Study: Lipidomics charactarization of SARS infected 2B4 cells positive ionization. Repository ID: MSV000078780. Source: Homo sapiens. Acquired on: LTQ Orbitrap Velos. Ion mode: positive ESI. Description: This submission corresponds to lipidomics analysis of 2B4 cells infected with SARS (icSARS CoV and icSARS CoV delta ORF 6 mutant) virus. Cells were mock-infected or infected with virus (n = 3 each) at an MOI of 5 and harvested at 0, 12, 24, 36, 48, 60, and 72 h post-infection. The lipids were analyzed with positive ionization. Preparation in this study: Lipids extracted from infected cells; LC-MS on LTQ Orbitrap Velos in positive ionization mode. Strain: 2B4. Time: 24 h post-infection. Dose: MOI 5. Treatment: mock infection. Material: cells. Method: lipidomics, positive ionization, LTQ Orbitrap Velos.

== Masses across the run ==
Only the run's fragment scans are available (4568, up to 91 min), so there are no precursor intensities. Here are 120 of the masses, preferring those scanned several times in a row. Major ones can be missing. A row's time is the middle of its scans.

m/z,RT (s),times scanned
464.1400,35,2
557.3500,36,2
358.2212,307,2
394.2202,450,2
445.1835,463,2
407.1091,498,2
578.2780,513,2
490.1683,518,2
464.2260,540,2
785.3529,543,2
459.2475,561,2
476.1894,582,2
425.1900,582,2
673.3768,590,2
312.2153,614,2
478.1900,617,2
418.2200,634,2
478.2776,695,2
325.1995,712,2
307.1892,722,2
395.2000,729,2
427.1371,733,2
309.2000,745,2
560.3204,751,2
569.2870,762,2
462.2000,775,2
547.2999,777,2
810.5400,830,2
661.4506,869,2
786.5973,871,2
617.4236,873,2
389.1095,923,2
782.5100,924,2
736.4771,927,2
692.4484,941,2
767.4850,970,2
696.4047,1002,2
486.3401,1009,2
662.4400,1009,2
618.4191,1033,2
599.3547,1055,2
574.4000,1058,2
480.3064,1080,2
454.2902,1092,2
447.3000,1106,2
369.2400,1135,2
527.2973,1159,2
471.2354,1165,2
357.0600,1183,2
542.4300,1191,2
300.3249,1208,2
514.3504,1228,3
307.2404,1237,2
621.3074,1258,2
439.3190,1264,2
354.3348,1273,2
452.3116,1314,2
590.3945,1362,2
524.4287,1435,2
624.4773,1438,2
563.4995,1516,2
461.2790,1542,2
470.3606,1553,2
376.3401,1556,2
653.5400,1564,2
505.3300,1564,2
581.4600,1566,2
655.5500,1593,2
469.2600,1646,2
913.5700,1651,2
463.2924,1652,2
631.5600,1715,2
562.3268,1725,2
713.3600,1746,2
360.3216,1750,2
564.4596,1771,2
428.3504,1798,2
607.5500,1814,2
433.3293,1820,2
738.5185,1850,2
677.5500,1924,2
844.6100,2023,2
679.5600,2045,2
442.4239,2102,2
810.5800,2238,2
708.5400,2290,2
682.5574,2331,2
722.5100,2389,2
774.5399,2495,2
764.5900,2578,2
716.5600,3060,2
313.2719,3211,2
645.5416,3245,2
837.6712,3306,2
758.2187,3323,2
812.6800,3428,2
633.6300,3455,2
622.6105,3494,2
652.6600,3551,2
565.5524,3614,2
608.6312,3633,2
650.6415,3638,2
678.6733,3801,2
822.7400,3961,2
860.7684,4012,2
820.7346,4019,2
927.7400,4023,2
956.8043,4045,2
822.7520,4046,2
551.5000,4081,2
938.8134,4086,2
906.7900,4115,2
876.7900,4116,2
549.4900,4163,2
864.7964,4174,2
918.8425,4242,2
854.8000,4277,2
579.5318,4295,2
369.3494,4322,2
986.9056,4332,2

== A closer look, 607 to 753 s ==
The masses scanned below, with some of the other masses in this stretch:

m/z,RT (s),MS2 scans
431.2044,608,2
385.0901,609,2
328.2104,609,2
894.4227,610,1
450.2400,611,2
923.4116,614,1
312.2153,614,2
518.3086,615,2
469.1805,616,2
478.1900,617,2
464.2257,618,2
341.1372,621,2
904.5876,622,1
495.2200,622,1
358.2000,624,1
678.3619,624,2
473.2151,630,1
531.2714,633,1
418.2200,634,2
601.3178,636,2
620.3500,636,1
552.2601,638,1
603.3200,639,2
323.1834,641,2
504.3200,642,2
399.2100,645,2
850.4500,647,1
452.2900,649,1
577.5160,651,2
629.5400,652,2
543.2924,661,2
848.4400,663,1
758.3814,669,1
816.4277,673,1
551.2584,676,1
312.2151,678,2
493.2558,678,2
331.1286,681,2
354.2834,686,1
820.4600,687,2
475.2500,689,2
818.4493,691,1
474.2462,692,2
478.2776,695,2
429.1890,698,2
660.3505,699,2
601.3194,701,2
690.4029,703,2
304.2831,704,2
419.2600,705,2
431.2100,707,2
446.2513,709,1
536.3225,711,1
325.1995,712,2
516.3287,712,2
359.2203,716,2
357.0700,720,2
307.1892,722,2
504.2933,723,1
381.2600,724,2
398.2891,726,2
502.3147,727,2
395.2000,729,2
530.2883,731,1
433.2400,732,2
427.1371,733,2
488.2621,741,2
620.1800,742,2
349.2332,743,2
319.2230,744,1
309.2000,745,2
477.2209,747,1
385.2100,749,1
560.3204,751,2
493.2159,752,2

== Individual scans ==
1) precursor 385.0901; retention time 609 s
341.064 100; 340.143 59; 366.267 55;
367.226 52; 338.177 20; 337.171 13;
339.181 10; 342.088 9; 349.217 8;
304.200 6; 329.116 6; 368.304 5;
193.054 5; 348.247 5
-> Tentative composition C20H17O8+. A better scan would help confirm this.

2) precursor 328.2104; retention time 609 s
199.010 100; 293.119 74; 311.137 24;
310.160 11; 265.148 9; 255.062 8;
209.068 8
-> Tentative composition C17H30NO5+. A better scan would help confirm this. Some main peaks are unassigned, so the spectrum may be mixed.

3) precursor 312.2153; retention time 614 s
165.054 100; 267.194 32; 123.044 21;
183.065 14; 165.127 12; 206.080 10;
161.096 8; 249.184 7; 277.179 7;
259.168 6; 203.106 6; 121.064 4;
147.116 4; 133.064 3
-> C17H30NO4+; most likely C17H26O4 as [M+NH4]+. No structure assigned. Confidence 0.86.
Fragment ions: m/z 277.179 C17H25O3+ (loss of H2O + NH3) | m/z 267.194 C16H27O3+ (loss of CH3NO) | m/z 259.168 C17H23O2+ (loss of 2 H2O + NH3) | m/z 249.184 C16H25O2+ (loss of CH5NO2) | m/z 183.065 C9H11O4+ | m/z 165.127 C11H17O+ | m/z 165.054 C9H9O3+ | m/z 161.096 C11H13O+ | m/z 123.044 C7H7O2+ | m/z 121.064 C8H9O+

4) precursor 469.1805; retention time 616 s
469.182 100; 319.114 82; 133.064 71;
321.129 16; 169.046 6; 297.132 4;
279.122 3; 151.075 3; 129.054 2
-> C24H30NaO8+; most likely C24H30O8 as [M+Na]+. No structure assigned. Confidence 0.83.
Fragment ions: m/z 469.182 C24H30NaO8+ precursor | m/z 321.129 C15H22NaO6+ | m/z 319.114 C15H20NaO6+ | m/z 297.132 C15H21O6+ | m/z 279.122 C15H19O5+ | m/z 169.046 C6H10NaO4+ | m/z 133.064 C9H9O+

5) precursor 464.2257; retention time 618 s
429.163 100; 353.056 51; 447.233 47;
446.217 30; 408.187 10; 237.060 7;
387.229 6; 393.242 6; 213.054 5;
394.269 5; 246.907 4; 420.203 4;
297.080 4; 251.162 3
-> Appears at about the same time as scan 4, and together they fit one molecule, C24H30O8, as [M+Na]+ there and [M+NH4]+ here. The ion is then C24H34NO8+.

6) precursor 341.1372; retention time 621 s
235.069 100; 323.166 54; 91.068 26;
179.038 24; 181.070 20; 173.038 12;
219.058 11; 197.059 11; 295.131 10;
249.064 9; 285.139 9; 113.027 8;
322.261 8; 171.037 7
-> Tentative composition C20H21O5+. Some main peaks are unassigned, so the spectrum may be mixed.

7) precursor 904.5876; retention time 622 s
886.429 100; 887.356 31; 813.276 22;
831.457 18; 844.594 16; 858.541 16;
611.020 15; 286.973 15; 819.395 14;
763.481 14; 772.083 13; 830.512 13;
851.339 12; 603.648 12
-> Tentative composition C47H87NO13P+. Some main peaks are unassigned, so the spectrum may be mixed.

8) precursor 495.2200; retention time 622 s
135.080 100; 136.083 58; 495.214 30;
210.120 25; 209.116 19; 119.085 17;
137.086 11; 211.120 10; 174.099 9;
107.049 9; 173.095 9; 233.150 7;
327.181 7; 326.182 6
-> Small ions: 135.080 C9H11O+, 119.085 C9H11+, 107.049 C7H7O+.

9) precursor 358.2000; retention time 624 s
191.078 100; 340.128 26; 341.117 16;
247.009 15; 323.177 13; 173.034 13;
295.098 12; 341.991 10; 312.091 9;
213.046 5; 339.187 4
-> The ion is C21H28NO4+. A better scan would help confirm this. Some main peaks are unassigned, so the spectrum may be mixed.

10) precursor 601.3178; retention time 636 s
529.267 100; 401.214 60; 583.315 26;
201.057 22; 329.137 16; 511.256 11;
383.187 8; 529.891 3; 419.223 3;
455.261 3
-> The ion is C30H49O12+. A better scan would help confirm this.

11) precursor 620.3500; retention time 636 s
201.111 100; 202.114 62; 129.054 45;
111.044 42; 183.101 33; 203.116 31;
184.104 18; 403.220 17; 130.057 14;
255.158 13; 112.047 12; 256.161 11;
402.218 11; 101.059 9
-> Small ions: 129.054 C6H9O3+, 111.044 C6H7O2+, 101.059 C5H9O2+.

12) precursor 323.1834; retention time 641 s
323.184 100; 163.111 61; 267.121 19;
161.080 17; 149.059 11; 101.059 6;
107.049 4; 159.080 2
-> Tentative composition C18H27O5+. Confidence 0.60.
Structure candidates for C18H26O5 [M+H]+, most likely first: CC(C)(C)c1cc(CCC(=O)OCC2(CO)COC2)ccc1O (in silico): 0.14 | something else: 0.86
Fragment ions: m/z 323.184 C18H27O5+ precursor | m/z 267.121 C14H19O5+ (loss of C4H8) | m/z 163.111 C11H15O+ | m/z 161.080 C7H13O4+ | m/z 149.059 C9H9O2+ | m/z 107.049 C7H7O+ | m/z 101.059 C5H9O2+

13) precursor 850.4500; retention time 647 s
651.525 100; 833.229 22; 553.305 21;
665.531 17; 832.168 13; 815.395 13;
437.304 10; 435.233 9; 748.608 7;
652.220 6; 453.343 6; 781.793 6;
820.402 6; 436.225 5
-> Tentative composition C42H69NNaO15+. A better scan would help confirm this. Some main peaks are unassigned, so the spectrum may be mixed.

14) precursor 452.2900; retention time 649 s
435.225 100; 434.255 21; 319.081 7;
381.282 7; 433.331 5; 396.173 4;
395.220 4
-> Tentative composition C27H38N3O3+. A better scan would help confirm this. Some main peaks are unassigned, so the spectrum may be mixed.

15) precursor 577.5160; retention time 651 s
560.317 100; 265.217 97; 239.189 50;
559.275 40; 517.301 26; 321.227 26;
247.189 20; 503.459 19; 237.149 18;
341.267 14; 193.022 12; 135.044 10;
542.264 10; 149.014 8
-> The ion is C37H69O4+. A better scan would help confirm this.

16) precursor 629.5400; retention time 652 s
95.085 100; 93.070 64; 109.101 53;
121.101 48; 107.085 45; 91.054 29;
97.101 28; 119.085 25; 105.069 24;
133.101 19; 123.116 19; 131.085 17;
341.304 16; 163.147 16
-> Small ions: 163.147 C12H19+, 133.101 C10H13+, 131.085 C10H11+, 123.116 C9H15+, 121.101 C9H13+, 119.085 C9H11+, 109.101 C8H13+, 107.085 C8H11+, 105.069 C8H9+, 97.101 C7H13+, 95.085 C7H11+, 93.070 C7H9+, 91.054 C7H7+. Often a marker: 91.054 (benzyl or tropylium); isomers are possible. Tentative formulas, best first: C41H74O2P+ 0.10.

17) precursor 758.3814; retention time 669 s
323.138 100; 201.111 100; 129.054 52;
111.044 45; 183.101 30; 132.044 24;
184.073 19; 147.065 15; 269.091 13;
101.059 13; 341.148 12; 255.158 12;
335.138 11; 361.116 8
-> Small ions: 129.054 C6H9O3+, 111.044 C6H7O2+, 101.059 C5H9O2+. Tentative formulas, best first: C39H56N3O12+ 0.21.

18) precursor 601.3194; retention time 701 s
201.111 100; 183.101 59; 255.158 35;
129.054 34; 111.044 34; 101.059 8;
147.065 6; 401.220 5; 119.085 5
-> Likely (AA-BD)3 cyclic, O=C1CCCCC(=O)OCCCCOC(=O)CCCCC(=O)OCCCCOC(=O)CCCCC(=O)OCCCCO1 or a close isomer (C30H48O12, [M+H]+). Confidence 0.76. Likely class: Carboxylic acids and derivatives.
Structure candidates for C30H48O12 [M+H]+, most likely first: (AA-BD)3 cyclic, O=C1CCCCC(=O)OCCCCOC(=O)CCCCC(=O)OCCCCOC(=O)CCCCC(=O)OCCCCO1: 0.40 | something else: 0.60
Fragment ions: m/z 255.158 C14H23O4+ | m/z 201.111 C10H17O4+ | m/z 183.101 C10H15O3+ | m/z 147.065 C6H11O4+ | m/z 129.054 C6H9O3+ | m/z 119.085 C9H11+ | m/z 111.044 C6H7O2+ | m/z 101.059 C5H9O2+

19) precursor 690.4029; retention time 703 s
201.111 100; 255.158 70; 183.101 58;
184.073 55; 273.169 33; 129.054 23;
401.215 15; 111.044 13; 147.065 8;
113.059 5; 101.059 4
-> Tentative formulas, best first: C34H60NO13+ 0.54. The first would be C34H56O13 as [M+NH4]+. If C34H60NO13+: assigned product ions: 401.215 C20H33O8+, 273.169 C14H25O5+, 255.158 C14H23O4+, 201.111 C10H17O4+, 183.101 C10H15O3+, 147.065 C6H11O4+, 129.054 C6H9O3+, 113.059 C6H9O2+, 111.044 C6H7O2+, 101.059 C5H9O2+.

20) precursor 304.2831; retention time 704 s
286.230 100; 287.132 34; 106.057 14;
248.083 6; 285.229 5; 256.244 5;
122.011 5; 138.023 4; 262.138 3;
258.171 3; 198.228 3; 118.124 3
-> Tentative composition C17H38NO3+. A better scan would help confirm this. Some main peaks are unassigned, so the spectrum may be mixed.

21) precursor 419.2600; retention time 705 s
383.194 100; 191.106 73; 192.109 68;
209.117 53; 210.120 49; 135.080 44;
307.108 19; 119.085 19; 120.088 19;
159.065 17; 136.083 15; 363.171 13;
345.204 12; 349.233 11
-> Small ions: 159.065 C7H11O4+, 135.080 C9H11O+, 119.085 C9H11+.

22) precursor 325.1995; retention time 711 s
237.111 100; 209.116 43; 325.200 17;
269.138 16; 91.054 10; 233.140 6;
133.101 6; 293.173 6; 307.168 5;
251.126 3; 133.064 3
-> Tentative composition C18H29O5+. A better scan would help confirm this. Confidence 0.65.
Fragment ions: m/z 325.200 C18H29O5+ precursor | m/z 293.173 C17H25O4+ (loss of CH4O) | m/z 269.138 C14H21O5+ (loss of C4H8) | m/z 237.111 C13H17O4+ (loss of C5H12O) | m/z 209.116 C12H17O3+ | m/z 133.101 C10H13+ | m/z 91.054 C7H7+

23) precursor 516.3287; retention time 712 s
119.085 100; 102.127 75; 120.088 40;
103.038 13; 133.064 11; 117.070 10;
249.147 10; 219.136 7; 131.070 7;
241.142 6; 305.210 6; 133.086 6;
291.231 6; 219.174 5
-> Small ions: 133.086 C6H13O3+, 131.070 C6H11O3+, 119.085 C9H11+, 117.070 C9H9+, 103.038 C4H7O3+, 102.127 C6H16N+.

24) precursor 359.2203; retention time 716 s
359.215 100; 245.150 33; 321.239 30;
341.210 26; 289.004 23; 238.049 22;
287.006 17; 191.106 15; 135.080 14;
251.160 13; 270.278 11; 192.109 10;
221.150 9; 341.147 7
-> Precursor loses H2O to 341.210. Small ions: 135.080 C9H11O+.

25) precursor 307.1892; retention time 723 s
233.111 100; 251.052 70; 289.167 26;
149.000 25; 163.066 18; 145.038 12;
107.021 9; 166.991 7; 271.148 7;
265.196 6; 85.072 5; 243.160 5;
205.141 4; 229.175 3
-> The ion is C18H27O4+. A better scan would help confirm this. Some main peaks are unassigned, so the spectrum may be mixed.

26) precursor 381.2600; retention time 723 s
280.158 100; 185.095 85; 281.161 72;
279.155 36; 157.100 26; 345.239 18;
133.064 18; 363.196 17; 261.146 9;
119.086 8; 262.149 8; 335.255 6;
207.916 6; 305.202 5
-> Precursor loses 2 H2O to 345.239. Small ions: 157.100 C12H13+.

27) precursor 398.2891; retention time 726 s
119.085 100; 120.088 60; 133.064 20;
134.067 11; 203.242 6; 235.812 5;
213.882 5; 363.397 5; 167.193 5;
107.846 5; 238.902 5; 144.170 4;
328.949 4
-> Tentative composition C22H40NO5+. A better scan would help confirm this. Confidence 0.82.
Fragment ions: m/z 133.064 C9H9O+ | m/z 119.085 C9H11+

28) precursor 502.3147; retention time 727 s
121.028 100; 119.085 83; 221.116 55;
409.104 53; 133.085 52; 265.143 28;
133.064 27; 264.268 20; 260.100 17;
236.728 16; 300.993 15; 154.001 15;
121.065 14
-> Tentative composition C29H44NO6+. Confidence 0.51.
Fragment ions: m/z 265.143 C15H21O4+ | m/z 264.268 C18H34N+ | m/z 221.116 C13H17O3+ | m/z 133.064 C9H9O+ | m/z 121.065 C8H9O+ | m/z 121.028 C7H5O2+ | m/z 119.085 C9H11+

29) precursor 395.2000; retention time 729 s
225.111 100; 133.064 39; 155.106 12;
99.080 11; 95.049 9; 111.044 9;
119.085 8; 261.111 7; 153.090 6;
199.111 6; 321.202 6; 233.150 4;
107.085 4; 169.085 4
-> Small ions: 155.106 C9H15O2+, 119.085 C9H11+, 111.044 C6H7O2+, 99.080 C6H11O+, 95.049 C6H7O+.

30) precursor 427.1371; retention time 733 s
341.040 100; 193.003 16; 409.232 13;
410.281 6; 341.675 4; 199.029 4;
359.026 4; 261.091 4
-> Tentative composition C23H23O8+. A better scan would help confirm this. Some main peaks are unassigned, so the spectrum may be mixed.

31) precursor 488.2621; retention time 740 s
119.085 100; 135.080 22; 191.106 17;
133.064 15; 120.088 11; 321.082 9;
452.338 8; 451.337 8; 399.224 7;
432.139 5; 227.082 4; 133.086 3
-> Tentative composition C27H38NO7+. A better scan would help confirm this. Confidence 0.75.
Fragment ions: m/z 191.106 C12H15O2+ | m/z 135.080 C9H11O+ | m/z 133.064 C9H9O+ | m/z 119.085 C9H11+

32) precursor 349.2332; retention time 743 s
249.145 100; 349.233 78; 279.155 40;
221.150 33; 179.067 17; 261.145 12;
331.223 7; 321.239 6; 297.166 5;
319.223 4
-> Tentative formulas, best first: C19H34NaO4+ 0.36.

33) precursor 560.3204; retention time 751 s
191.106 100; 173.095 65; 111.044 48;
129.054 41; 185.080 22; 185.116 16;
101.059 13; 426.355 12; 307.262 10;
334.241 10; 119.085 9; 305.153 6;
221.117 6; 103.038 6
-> C31H46NO8+; most likely C31H42O8 as [M+NH4]+. No structure assigned. Confidence 0.72. Likely class: Benzene and substituted derivatives.
Fragment ions: m/z 307.262 C20H35O2+ | m/z 305.153 C21H21O2+ | m/z 221.117 C13H17O3+ | m/z 191.106 C12H15O2+ | m/z 185.116 C10H17O3+ | m/z 185.080 C9H13O4+ | m/z 173.095 C12H13O+ | m/z 129.054 C6H9O3+ | m/z 119.085 C9H11+ | m/z 111.044 C6H7O2+ | m/z 103.038 C4H7O3+ | m/z 101.059 C5H9O2+

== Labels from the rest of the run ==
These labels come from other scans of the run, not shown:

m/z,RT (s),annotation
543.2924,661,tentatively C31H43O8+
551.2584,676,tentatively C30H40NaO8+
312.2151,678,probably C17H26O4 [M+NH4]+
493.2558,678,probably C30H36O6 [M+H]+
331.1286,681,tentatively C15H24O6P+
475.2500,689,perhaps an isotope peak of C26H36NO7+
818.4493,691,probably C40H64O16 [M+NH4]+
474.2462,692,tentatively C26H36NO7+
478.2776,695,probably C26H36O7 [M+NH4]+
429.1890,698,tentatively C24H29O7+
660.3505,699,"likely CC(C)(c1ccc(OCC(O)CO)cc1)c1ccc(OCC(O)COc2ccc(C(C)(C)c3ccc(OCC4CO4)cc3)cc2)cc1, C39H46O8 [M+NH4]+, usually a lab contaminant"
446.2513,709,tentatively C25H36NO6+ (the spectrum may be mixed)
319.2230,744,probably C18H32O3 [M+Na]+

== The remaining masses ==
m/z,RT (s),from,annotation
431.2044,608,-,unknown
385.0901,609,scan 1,tentatively C20H17O8+
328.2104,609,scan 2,tentatively C17H30NO5+ (the spectrum may be mixed)
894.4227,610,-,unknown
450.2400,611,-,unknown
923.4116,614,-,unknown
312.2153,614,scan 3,probably C17H26O4 [M+NH4]+
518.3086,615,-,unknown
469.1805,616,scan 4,probably C24H30O8 [M+Na]+
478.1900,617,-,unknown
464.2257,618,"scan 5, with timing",probably [M+NH4]+ of the molecule that gives 469.1805 (C24H30O8)
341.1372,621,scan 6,tentatively C20H21O5+ (the spectrum may be mixed)
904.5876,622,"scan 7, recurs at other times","tentatively C47H87NO13P+ (the spectrum may be mixed) (perhaps background, or a peak's tail)"
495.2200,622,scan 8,unknown
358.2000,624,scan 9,probably C21H28NO4+ (the spectrum may be mixed)
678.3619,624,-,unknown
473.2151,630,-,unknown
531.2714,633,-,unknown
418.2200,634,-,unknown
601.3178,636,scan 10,probably C30H49O12+
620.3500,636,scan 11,unknown
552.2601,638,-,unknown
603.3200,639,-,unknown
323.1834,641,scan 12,tentatively C18H27O5+
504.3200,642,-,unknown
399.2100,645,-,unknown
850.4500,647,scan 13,tentatively C42H69NNaO15+ (the spectrum may be mixed)
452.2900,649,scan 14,tentatively C27H38N3O3+ (the spectrum may be mixed)
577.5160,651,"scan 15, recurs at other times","probably C37H69O4+ (perhaps background, or a peak's tail)"
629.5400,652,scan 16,unknown
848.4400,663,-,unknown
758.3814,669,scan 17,unknown
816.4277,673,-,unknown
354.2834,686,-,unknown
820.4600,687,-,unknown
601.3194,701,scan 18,"likely (AA-BD)3 cyclic or an isomer, C30H48O12 [M+H]+, usually a lab contaminant"
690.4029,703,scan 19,unknown
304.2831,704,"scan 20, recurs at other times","tentatively C17H38NO3+ (the spectrum may be mixed) (perhaps background, or a peak's tail)"
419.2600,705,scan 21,unknown
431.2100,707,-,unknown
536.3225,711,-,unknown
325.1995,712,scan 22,tentatively C18H29O5+
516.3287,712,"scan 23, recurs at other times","unknown (perhaps background, or a peak's tail)"
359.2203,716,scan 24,unknown
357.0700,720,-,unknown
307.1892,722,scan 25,probably C18H27O4+ (the spectrum may be mixed)
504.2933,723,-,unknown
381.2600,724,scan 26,unknown
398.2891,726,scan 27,tentatively C22H40NO5+
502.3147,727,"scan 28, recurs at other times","tentatively C29H44NO6+ (perhaps background, or a peak's tail)"
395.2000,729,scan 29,unknown
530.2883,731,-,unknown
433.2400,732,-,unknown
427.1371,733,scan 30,tentatively C23H23O8+ (the spectrum may be mixed)
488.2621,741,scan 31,tentatively C27H38NO7+
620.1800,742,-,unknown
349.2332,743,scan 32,unknown
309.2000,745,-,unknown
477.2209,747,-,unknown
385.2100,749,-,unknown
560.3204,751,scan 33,probably C31H42O8 [M+NH4]+
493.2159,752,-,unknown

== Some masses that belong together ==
- At 616 s, 2 masses probably come from one molecule, C24H30O8: 469.1805 [M+Na]+ and 464.2257 [M+NH4]+.